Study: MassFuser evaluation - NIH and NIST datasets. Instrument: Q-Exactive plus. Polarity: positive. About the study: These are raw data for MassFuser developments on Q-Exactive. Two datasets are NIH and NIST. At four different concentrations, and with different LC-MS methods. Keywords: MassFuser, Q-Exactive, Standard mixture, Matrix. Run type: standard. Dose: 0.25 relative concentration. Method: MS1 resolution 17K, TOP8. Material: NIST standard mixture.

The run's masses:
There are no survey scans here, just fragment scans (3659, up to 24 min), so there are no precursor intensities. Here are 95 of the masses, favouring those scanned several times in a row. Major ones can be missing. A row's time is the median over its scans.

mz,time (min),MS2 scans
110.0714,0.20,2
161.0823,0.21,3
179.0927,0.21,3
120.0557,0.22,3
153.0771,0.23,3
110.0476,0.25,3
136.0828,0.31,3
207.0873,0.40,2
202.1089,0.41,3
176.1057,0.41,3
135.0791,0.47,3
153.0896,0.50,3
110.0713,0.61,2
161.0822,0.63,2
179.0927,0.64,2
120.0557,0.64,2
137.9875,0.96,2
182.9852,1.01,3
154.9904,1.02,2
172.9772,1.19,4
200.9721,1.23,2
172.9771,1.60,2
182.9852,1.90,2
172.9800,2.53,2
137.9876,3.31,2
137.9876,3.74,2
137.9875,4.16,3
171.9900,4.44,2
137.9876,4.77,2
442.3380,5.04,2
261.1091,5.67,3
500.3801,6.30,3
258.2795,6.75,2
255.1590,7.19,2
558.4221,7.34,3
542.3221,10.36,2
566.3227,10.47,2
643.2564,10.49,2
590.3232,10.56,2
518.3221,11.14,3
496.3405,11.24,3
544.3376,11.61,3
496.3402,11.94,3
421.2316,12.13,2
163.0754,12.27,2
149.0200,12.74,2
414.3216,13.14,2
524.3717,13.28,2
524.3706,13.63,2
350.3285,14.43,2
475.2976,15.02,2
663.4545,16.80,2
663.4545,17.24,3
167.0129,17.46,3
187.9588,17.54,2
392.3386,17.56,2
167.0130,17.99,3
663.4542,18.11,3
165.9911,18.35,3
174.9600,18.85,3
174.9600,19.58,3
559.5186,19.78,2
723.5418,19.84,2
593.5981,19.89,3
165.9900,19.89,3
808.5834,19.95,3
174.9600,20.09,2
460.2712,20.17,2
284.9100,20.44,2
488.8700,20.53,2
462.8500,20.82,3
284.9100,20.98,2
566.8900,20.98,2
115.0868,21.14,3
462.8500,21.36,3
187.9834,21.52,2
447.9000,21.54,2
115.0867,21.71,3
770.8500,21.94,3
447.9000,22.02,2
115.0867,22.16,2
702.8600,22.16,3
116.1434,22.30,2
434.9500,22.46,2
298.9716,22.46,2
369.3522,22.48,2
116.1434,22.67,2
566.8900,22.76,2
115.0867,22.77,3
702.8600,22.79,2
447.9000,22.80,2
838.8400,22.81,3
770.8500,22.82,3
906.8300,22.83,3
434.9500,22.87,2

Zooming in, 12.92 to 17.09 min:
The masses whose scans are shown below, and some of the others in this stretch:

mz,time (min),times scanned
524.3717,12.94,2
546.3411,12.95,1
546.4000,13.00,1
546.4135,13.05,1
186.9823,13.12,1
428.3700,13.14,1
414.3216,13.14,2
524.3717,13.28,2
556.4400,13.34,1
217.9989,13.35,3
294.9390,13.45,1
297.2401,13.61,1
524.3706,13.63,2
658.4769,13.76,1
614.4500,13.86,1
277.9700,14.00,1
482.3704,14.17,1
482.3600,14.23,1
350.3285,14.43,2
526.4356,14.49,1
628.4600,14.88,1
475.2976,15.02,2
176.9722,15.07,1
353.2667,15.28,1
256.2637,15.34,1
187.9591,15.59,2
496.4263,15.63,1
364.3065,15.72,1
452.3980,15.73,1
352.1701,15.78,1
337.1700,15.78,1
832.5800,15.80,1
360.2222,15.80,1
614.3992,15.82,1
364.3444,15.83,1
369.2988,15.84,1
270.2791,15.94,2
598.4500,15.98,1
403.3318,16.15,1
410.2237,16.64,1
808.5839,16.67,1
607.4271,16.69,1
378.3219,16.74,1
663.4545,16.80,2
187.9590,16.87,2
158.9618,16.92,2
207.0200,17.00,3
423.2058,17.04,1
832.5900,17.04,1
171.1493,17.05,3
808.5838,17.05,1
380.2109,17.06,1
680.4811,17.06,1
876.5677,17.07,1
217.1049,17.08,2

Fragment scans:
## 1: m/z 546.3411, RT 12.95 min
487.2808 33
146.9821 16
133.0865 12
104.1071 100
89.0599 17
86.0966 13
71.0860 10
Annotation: Unassigned.

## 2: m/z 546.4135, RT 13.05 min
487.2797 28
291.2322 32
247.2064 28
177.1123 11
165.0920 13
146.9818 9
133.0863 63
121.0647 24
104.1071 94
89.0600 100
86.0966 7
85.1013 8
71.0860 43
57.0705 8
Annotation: Not annotated.

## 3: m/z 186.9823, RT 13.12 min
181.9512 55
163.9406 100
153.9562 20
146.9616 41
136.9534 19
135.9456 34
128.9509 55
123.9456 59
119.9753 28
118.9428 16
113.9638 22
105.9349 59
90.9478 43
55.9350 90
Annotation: Likely inorganic or metal-containing ion.

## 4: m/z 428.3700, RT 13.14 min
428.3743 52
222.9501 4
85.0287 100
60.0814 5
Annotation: Unassigned.

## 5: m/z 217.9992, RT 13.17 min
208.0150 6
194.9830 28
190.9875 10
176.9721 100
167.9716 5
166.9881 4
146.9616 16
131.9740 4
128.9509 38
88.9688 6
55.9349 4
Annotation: Likely inorganic or metal-containing ion.

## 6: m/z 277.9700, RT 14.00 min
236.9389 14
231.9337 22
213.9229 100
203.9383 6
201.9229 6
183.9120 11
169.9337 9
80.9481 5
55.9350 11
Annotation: Likely inorganic or metal-containing ion.

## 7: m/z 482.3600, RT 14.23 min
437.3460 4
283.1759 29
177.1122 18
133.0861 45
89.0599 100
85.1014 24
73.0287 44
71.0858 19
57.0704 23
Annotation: Tentative formulas, best first: C24H53NO6P+ 0.47.

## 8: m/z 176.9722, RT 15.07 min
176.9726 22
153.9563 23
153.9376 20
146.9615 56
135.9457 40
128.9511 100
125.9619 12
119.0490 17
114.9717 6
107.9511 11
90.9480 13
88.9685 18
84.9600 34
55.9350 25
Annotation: Likely inorganic or metal-containing ion.

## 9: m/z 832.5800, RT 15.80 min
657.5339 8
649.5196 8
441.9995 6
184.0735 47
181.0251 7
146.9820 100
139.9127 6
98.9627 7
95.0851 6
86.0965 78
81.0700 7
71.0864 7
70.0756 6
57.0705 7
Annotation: Ion C46H84NNaO8P+, likely [M+Na]+ of C46H84NO8P; structure open. This scan alone may not settle the call.
Peak formulas, by exact mass: m/z 57.0705 C4H9+; m/z 71.0864 C5H11+; m/z 81.0700 C6H9+; m/z 86.0965 C5H12N+; m/z 95.0851 C7H11+; m/z 146.9820 C2H5NaO4P+

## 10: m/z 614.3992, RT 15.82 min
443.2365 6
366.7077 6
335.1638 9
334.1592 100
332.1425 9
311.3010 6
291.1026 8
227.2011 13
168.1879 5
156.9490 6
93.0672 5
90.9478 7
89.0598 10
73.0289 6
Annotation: Unassigned.

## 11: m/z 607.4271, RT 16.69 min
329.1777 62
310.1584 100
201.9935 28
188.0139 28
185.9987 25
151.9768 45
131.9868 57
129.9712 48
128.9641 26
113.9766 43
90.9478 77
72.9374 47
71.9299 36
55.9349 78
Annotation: Not annotated.

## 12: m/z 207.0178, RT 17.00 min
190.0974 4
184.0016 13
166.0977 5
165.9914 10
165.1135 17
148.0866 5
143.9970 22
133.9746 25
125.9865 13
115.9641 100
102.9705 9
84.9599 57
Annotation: Likely inorganic or metal-containing ion.

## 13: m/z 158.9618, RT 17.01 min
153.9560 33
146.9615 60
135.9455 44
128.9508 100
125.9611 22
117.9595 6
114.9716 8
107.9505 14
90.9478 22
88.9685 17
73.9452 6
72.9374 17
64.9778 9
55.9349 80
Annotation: Likely salt cluster ion.

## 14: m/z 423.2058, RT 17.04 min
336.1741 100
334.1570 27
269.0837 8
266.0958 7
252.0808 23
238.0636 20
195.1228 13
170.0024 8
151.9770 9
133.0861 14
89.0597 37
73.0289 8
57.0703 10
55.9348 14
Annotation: No confident match or formula.

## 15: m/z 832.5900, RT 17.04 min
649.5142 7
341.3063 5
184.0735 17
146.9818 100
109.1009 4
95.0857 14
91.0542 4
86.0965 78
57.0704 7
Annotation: No annotation.

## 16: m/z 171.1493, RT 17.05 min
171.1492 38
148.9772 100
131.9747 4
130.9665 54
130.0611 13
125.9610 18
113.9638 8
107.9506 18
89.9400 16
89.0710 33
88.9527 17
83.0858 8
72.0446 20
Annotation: Ion formula probably C9H19N2O+. Much of the strong signal is not assigned to this ion.

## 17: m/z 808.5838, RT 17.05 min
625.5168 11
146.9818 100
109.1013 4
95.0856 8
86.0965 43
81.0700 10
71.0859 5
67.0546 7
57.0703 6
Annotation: Ion C44H84NNaO8P+, likely [M+Na]+ of C44H84NO8P; structure open.
Peak formulas, by exact mass: m/z 57.0703 C4H9+; m/z 67.0546 C5H7+; m/z 71.0859 C5H11+; m/z 81.0700 C6H9+; m/z 86.0965 C5H12N+; m/z 95.0856 C7H11+; m/z 109.1013 C8H13+; m/z 146.9818 C2H5NaO4P+

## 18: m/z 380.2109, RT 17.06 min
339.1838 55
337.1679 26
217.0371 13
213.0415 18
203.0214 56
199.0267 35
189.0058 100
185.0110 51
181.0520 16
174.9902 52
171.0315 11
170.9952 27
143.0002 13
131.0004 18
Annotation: Likely metal adduct ion.

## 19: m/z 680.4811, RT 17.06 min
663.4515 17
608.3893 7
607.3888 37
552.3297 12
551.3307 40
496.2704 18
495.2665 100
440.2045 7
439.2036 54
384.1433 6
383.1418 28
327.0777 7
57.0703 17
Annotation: Likely Tris(2,4-di-tert-butylphenyl)phosphate, CC(C)(C)c1ccc(OP(=O)(Oc2ccc(C(C)(C)C)cc2C(C)(C)C)Oc2ccc(C(C)(C)C)cc2C(C)(C)C)c(C(C)(C)C)c1 (C42H63O4P, [M+NH4]+).
Candidates for C42H63O4P [M+NH4]+, with the chance of each: 86% Tris(2,4-di-tert-butylphenyl)phosphate, CC(C)(C)c1ccc(OP(=O)(Oc2ccc(C(C)(C)C)cc2C(C)(C)C)Oc2ccc(C(C)(C)C)cc2C(C)(C)C)c(C(C)(C)C)c1; 14% something else
Peak formulas, by exact mass: m/z 57.0703 C4H9+ from *C(C)(C)C; m/z 327.0777 C18H16O4P+; m/z 383.1418 C22H24O4P+; m/z 439.2036 C26H32O4P+; m/z 495.2665 C30H40O4P+ (C12H27N lost); m/z 551.3307 C34H48O4P+ (C8H19N lost); m/z 607.3888 C38H56O4P+ (C4H11N lost); m/z 663.4515 C42H64O4P+ (NH3 lost)

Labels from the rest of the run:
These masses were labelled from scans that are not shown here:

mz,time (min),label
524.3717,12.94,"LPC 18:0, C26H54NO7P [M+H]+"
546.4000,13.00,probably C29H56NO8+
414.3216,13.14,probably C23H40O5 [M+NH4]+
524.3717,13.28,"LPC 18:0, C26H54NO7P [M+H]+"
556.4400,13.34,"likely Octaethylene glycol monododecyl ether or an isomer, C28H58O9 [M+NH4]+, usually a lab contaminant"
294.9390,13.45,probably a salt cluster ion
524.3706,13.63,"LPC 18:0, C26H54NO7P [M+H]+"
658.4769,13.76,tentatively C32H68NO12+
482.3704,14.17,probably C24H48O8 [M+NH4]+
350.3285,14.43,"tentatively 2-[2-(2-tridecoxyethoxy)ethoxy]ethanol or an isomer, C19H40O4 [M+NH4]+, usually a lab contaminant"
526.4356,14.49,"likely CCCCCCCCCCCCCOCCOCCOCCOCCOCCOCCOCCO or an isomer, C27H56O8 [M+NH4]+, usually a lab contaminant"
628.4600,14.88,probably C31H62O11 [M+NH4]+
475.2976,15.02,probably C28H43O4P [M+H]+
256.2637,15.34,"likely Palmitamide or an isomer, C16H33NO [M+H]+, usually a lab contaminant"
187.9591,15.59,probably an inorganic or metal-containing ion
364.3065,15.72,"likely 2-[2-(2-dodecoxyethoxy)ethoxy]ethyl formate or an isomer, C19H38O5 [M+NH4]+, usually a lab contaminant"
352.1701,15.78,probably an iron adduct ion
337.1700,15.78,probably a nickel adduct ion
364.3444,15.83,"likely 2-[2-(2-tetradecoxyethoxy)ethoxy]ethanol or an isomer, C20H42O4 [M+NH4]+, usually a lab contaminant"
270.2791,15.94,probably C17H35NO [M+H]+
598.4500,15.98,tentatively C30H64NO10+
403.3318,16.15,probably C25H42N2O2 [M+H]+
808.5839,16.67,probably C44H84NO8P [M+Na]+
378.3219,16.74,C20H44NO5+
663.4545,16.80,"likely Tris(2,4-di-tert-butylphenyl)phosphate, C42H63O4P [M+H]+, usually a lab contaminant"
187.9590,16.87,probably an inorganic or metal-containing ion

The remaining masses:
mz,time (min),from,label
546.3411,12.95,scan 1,unknown
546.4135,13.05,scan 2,unknown
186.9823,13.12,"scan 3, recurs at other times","probably an inorganic or metal-containing ion (perhaps background, or a peak's tail)"
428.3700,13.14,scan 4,unknown
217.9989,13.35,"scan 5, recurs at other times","probably an inorganic or metal-containing ion (perhaps background, or a peak's tail)"
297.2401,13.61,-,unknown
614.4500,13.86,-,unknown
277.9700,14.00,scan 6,probably an inorganic or metal-containing ion
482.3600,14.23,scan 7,unknown
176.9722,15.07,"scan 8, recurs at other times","probably an inorganic or metal-containing ion (perhaps background, or a peak's tail)"
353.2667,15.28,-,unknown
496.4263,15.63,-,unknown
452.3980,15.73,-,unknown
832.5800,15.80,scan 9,probably C46H84NO8P [M+Na]+
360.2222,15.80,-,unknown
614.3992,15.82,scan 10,unknown
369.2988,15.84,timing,"probably [M+Na]+ of the molecule that gives 364.3444 (likely 2-[2-(2-tetradecoxyethoxy)ethoxy]ethanol or an isomer), usually a lab contaminant"
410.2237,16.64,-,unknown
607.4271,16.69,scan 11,unknown
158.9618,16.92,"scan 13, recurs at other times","probably a salt cluster ion (perhaps background, or a peak's tail)"
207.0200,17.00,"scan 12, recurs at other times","probably an inorganic or metal-containing ion (perhaps background, or a peak's tail)"
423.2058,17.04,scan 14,unknown
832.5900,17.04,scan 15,unknown
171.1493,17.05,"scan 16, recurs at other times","tentatively C9H19N2O+ (the spectrum may be mixed) (perhaps background, or a peak's tail)"
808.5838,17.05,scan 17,probably C44H84NO8P [M+Na]+
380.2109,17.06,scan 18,probably a metal adduct ion
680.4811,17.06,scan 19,"likely Tris(2,4-di-tert-butylphenyl)phosphate, C42H63O4P [M+NH4]+, usually a lab contaminant"
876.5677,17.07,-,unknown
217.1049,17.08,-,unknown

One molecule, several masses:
- At 15.83 min, 2 masses probably come from one molecule, likely 2-[2-(2-tetradecoxyethoxy)ethoxy]ethanol or an isomer (C20H42O4), usually a lab contaminant: 364.3444 [M+NH4]+ and 369.2988 [M+Na]+.